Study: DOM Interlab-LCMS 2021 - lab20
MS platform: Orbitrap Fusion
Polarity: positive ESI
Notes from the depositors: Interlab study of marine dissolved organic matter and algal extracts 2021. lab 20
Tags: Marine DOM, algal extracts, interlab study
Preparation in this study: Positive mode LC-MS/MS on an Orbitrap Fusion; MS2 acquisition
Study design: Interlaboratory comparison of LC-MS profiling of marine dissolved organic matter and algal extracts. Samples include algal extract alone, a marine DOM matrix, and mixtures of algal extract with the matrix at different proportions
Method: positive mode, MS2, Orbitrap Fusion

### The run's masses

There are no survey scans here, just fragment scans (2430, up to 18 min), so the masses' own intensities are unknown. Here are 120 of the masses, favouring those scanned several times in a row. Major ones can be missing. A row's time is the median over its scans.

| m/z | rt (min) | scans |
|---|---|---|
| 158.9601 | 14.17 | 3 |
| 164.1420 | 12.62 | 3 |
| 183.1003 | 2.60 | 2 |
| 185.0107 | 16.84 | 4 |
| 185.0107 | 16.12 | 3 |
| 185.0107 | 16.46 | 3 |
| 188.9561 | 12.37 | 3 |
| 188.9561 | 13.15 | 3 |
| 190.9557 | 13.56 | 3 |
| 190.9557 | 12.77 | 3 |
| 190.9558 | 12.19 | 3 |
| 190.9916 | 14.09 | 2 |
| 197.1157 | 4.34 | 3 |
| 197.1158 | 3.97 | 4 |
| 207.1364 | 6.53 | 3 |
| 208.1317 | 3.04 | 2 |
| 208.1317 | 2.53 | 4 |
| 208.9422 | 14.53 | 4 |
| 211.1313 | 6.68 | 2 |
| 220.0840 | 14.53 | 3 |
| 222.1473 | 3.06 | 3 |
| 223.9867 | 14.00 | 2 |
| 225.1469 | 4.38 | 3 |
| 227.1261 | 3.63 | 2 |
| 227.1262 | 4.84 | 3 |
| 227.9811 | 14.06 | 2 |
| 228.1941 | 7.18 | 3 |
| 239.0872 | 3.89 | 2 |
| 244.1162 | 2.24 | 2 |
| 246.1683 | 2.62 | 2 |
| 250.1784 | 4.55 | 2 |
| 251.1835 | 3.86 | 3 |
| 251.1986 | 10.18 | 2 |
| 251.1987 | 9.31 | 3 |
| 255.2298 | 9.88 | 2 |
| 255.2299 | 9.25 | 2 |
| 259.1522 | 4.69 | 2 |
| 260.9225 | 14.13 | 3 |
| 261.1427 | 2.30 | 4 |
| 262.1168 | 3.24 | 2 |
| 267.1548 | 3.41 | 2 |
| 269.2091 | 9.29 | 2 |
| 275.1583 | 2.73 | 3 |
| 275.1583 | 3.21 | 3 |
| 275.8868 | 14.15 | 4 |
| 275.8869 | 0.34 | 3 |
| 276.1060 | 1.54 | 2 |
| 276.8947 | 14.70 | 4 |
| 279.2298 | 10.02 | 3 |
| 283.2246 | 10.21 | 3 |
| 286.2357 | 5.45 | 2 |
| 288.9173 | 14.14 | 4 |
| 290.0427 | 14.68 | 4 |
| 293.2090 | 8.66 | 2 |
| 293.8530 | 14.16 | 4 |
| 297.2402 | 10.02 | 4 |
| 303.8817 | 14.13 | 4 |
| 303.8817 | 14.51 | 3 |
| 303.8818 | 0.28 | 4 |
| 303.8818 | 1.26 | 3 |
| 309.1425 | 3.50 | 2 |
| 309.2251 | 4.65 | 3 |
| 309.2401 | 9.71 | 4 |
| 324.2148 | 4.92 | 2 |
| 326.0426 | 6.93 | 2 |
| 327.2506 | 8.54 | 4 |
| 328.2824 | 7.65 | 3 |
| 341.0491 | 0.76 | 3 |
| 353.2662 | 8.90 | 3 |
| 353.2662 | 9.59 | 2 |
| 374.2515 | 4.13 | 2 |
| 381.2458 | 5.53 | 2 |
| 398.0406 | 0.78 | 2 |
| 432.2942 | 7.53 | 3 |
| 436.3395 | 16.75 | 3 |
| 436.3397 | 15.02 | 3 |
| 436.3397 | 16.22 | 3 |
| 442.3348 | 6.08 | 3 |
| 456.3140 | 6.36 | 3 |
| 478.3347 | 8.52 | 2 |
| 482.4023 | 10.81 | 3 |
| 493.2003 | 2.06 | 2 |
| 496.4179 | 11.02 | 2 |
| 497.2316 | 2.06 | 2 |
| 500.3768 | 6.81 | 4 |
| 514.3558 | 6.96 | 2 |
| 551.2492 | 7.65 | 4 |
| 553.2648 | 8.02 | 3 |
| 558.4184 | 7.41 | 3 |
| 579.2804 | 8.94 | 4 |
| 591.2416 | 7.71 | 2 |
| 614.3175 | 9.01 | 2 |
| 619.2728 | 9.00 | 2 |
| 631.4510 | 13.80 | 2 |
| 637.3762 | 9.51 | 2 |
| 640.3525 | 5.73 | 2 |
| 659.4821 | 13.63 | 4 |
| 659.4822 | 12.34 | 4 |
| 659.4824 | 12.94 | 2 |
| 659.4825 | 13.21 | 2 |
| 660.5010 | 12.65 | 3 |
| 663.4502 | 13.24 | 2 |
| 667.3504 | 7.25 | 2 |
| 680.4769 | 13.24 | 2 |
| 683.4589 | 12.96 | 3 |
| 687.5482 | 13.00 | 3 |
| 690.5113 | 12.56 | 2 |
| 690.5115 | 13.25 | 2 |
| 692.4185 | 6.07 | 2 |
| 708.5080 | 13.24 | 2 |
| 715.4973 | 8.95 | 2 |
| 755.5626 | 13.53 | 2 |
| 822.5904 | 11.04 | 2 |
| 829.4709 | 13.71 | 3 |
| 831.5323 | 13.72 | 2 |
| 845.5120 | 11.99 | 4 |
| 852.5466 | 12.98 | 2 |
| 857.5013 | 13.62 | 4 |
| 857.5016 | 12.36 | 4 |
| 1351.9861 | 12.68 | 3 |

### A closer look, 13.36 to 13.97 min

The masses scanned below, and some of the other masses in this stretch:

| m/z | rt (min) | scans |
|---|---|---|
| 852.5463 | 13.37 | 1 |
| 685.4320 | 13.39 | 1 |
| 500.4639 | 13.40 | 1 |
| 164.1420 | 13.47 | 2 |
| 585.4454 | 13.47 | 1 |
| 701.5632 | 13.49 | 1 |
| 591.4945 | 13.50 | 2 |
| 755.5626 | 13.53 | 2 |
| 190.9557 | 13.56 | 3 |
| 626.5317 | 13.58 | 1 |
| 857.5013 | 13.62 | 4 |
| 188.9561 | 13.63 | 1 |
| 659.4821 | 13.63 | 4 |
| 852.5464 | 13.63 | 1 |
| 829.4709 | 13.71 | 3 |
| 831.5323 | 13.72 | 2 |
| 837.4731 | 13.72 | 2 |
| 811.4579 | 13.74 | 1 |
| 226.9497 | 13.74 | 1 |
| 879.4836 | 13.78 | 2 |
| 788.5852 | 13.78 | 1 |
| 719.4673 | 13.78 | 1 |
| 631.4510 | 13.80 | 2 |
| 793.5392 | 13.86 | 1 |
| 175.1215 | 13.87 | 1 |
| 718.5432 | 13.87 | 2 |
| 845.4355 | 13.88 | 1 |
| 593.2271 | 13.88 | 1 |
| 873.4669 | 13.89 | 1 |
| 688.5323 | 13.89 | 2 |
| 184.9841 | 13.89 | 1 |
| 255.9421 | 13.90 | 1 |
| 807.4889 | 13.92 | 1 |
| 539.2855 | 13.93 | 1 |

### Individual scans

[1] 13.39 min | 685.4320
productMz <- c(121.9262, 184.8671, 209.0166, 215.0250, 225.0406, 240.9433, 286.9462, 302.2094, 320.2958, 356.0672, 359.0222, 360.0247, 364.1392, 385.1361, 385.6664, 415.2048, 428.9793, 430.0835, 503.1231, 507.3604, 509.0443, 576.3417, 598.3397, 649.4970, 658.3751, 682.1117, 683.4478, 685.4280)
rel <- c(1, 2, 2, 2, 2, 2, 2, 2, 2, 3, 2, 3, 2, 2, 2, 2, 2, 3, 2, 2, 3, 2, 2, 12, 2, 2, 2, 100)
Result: Composition C42H63NaO4P+; not identified further. This ion alone may not settle the call.

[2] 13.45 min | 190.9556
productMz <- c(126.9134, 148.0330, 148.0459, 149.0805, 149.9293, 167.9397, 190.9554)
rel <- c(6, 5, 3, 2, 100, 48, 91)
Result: Reads as inorganic or metal-containing ion.

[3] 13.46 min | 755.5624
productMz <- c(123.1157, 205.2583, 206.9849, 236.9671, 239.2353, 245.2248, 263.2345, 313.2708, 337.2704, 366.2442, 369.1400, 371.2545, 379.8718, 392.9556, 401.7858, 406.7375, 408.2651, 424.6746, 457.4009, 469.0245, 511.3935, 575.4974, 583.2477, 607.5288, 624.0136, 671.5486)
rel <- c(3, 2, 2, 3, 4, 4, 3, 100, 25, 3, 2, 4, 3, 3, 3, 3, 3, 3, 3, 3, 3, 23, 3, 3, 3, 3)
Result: Ranked ion formulas (unconfirmed): C43H79O10+, score 0.41; C42H80N2O7P+, score 0.10. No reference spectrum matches.

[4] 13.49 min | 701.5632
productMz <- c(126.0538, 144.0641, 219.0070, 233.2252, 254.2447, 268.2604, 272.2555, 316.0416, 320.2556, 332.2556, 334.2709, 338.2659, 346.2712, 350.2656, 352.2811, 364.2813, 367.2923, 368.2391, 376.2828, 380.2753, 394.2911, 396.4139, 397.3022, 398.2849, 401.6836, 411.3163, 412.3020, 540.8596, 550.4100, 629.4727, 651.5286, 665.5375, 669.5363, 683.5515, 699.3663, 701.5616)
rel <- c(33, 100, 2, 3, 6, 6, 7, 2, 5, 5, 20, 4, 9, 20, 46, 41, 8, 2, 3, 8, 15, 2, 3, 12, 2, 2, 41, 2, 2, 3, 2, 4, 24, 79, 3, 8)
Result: Neutral losses: H2O to 683.5515, CH4O to 669.5363. Ranked ion formulas (unconfirmed): C39H77N2O8+, score 0.87. Top candidate: [M+H]+ of C39H76N2O8. Under C39H77N2O8+: fragments: 683.5515 C39H75N2O7+, 669.5363 C38H73N2O7+, 412.3020 C23H42NO5+, 380.2753 C22H38NO4+, 367.2923 C21H39N2O3+, 364.2813 C22H38NO3+, 352.2811 C21H38NO3+, 350.2656 C21H36NO3+, 346.2712 C22H36NO2+, 338.2659 C20H36NO3+, 334.2709 C21H36NO2+, 332.2556 C21H34NO2+, 320.2556 C20H34NO2+, 272.2555 C16H34NO2+, 268.2604 C17H34NO+, 254.2447 C16H32NO+, 144.0641 C6H10NO3+, 126.0538 C6H8NO2+. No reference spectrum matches.

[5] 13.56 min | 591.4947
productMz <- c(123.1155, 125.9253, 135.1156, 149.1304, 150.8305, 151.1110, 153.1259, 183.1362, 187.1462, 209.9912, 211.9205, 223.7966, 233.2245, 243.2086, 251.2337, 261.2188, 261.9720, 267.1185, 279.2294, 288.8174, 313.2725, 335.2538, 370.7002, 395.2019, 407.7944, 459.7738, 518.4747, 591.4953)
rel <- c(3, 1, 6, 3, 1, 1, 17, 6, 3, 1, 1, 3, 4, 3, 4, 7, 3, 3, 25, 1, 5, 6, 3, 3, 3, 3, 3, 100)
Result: Best ion formula, uncertain: C37H67O5+.
Peak formulas, by exact mass: 123.1155 C9H15+; 135.1156 C10H15+; 149.1304 C11H17+; 151.1110 C10H15O+; 153.1259 C10H17O+; 183.1362 C11H19O2+; 187.1462 C14H19+; 233.2245 C17H29+; 243.2086 C18H27+; 251.2337 C17H31O+; 261.2188 C18H29O+; 279.2294 C18H31O2+; 591.4953 C37H67O5+ precursor

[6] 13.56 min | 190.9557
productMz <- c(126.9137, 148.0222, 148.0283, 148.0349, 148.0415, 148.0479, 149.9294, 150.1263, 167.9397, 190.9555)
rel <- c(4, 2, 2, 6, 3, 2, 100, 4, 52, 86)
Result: Reads as inorganic or metal-containing ion.

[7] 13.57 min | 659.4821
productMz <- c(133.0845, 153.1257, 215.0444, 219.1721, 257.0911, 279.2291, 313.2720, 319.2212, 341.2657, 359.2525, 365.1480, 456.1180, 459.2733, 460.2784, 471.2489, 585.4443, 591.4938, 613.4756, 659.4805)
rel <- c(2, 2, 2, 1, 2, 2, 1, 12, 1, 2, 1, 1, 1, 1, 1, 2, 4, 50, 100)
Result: Neutral losses: CH2O2 to 613.4756. Ranked ion formulas (unconfirmed): C38H68NaO7+, score 0.09. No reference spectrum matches.

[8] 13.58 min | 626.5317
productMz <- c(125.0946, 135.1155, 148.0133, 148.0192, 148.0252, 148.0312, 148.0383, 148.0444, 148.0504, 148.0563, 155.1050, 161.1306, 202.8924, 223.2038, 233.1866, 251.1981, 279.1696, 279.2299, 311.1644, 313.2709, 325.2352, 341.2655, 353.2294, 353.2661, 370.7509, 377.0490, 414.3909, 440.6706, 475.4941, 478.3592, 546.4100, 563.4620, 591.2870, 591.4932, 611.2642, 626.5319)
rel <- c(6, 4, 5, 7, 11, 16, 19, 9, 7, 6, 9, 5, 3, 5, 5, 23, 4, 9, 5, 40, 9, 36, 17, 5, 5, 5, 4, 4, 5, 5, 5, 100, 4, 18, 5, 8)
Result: Neutral losses: H2O + NH3 to 591.4932. By mass alone: 161.1306 C12H17+, 155.1050 C9H15O2+, 125.0946 C8H13O+. Ranked ion formulas (unconfirmed): C37H72NO6+, score 0.49. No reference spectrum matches.

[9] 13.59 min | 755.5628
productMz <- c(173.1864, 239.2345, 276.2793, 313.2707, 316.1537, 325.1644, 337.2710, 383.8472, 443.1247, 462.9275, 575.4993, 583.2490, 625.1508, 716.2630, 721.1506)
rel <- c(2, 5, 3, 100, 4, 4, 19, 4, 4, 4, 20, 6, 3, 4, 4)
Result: Neutral losses: C6H12O6 to 575.4993. Ranked ion formulas (unconfirmed): C42H80N2O7P+, score 0.21; C43H79O10+, score 0.09. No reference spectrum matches.

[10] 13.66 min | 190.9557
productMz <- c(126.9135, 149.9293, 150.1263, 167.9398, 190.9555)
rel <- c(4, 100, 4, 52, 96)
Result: Reads as inorganic or metal-containing ion.

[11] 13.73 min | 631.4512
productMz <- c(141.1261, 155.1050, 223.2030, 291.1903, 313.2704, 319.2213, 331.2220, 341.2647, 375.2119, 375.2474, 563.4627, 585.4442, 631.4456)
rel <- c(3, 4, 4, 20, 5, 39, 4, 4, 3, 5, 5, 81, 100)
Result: Neutral losses: CH2O2 to 585.4442. By mass alone: 155.1050 C9H15O2+. Ranked ion formulas (unconfirmed): C36H64NaO7+, score 0.08. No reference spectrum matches.

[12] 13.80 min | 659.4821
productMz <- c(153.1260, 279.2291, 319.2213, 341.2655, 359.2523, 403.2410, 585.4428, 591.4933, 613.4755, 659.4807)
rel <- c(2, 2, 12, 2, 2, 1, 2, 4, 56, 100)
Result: Neutral losses: CH2O2 to 613.4755. Ranked ion formulas (unconfirmed): C38H68NaO7+, score 0.15. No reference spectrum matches.

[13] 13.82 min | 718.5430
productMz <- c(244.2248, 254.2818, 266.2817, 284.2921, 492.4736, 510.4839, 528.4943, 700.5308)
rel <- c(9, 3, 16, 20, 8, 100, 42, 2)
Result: Ion C39H76NO10+, likely [M+H]+ of C39H75NO10; structure open.
Peak formulas, by exact mass: 244.2248 C14H30NO2+; 266.2817 C18H36N+; 284.2921 C18H38NO+; 492.4736 C32H62NO2+; 510.4839 C32H64NO3+; 528.4943 C32H66NO4+
Candidates for C39H75NO10 [M+H]+, with the chance of each: CCCCCCCCCCCCCCCC(O)C(COC1OC(C(=O)OC)C(O)C(O)C1O)NC(=O)C(O)CCCCCCCCCCCC, p=0.16; other, p=0.84

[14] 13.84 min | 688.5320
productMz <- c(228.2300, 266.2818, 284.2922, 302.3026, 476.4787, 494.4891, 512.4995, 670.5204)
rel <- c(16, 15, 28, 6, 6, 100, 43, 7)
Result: [M+H]+ of C38H73NO9; probably alpha-glucuronyl ceramide, CCCCCCCCCCCCCCCC(O)C(COC1OC(C(=O)O)C(O)C(O)C1O)NC(=O)CCCCCCCCCCCCC or a near isomer. Class: Sphingolipids.
Peak formulas, by exact mass: 228.2300 C14H30NO+; 266.2818 C18H36N+; 284.2922 C18H38NO+; 302.3026 C18H40NO2+; 476.4787 C32H62NO+; 494.4891 C32H64NO2+; 512.4995 C32H66NO3+; 670.5204 C38H72NO8+ (loss of H2O)

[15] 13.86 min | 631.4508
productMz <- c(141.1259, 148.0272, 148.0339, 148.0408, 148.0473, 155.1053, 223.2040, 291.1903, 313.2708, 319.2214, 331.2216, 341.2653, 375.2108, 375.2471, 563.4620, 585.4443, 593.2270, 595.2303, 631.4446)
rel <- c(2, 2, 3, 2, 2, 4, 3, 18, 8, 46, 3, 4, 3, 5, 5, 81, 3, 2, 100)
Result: Neutral losses: CH2O2 to 585.4443. Ranked ion formulas (unconfirmed): C36H64NaO7+, score 0.11. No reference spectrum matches.

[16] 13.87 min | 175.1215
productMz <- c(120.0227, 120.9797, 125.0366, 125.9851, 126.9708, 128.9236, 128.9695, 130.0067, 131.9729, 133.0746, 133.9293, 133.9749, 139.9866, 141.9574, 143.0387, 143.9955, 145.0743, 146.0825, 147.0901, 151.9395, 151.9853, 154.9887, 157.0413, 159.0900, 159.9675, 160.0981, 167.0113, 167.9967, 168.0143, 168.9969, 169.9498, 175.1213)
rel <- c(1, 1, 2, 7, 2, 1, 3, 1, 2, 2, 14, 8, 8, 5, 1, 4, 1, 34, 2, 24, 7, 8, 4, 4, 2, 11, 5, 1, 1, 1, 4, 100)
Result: Best ion formula, uncertain: C11H15N2+.

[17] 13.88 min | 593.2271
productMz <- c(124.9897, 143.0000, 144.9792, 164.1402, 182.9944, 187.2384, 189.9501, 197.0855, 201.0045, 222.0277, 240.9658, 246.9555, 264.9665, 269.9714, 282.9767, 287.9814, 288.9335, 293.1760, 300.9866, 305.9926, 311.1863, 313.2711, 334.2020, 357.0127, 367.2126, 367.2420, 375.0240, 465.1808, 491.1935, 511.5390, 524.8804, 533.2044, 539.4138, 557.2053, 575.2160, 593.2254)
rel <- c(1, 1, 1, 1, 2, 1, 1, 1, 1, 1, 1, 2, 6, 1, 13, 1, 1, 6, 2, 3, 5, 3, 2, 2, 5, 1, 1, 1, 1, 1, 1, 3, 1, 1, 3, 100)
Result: Neutral losses: H2O to 575.2160, C2H4O2 to 533.2044. Formula: undetermined. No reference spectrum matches.

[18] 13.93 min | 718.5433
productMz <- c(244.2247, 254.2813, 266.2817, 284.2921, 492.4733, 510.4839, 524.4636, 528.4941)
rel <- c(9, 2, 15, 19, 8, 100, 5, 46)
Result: Ion C39H76NO10+, likely [M+H]+ of C39H75NO10; structure open. Class: Sphingolipids.
Peak formulas, by exact mass: 244.2247 C14H30NO2+; 266.2817 C18H36N+; 284.2921 C18H38NO+; 492.4733 C32H62NO2+; 510.4839 C32H64NO3+; 524.4636 C32H62NO4+; 528.4941 C32H66NO4+
Candidates for C39H75NO10 [M+H]+, with the chance of each: CCCCCCCCCCCCCCCC(O)C(COC1OC(C(=O)OC)C(O)C(O)C1O)NC(=O)C(O)CCCCCCCCCCCC, p=0.16; other, p=0.84

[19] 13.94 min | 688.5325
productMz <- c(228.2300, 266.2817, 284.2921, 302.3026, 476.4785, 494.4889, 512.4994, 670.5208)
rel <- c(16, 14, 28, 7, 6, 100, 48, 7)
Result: [M+H]+ of C38H73NO9; probably alpha-glucuronyl ceramide, CCCCCCCCCCCCCCCC(O)C(COC1OC(C(=O)O)C(O)C(O)C1O)NC(=O)CCCCCCCCCCCCC or a near isomer. Class: Sphingolipids.
Peak formulas, by exact mass: 228.2300 C14H30NO+; 266.2817 C18H36N+; 284.2921 C18H38NO+; 302.3026 C18H40NO2+; 476.4785 C32H62NO+; 494.4889 C32H64NO2+; 512.4994 C32H66NO3+; 670.5208 C38H72NO8+ (loss of H2O)

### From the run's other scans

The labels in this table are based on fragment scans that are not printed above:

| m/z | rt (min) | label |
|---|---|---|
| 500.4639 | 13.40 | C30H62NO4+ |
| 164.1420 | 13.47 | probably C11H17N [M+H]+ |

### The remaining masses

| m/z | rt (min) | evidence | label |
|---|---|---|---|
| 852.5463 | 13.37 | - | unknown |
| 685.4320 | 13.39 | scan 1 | probably C42H63NaO4P+ |
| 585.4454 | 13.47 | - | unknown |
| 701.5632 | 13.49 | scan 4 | unknown |
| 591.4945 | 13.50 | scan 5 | tentatively C37H67O5+ |
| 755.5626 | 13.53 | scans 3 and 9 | unknown |
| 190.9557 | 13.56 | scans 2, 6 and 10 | probably an inorganic or metal-containing ion |
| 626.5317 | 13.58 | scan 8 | unknown |
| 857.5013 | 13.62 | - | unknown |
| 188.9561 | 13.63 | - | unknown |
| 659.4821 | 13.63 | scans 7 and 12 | unknown |
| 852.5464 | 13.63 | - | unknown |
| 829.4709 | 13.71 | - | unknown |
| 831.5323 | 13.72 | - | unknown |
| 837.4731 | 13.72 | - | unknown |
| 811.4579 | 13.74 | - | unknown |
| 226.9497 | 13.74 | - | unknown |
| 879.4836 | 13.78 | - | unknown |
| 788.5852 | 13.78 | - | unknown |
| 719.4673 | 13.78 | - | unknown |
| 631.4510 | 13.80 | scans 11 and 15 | unknown |
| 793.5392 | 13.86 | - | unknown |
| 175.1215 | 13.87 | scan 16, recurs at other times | tentatively C11H15N2+ (perhaps background, or a peak's tail) |
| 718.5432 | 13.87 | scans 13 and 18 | probably C39H75NO10 [M+H]+ |
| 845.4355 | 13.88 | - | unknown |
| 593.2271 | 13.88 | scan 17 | unknown |
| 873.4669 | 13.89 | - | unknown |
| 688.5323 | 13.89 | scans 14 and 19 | likely alpha-glucuronyl ceramide or an isomer, C38H73NO9 [M+H]+ |
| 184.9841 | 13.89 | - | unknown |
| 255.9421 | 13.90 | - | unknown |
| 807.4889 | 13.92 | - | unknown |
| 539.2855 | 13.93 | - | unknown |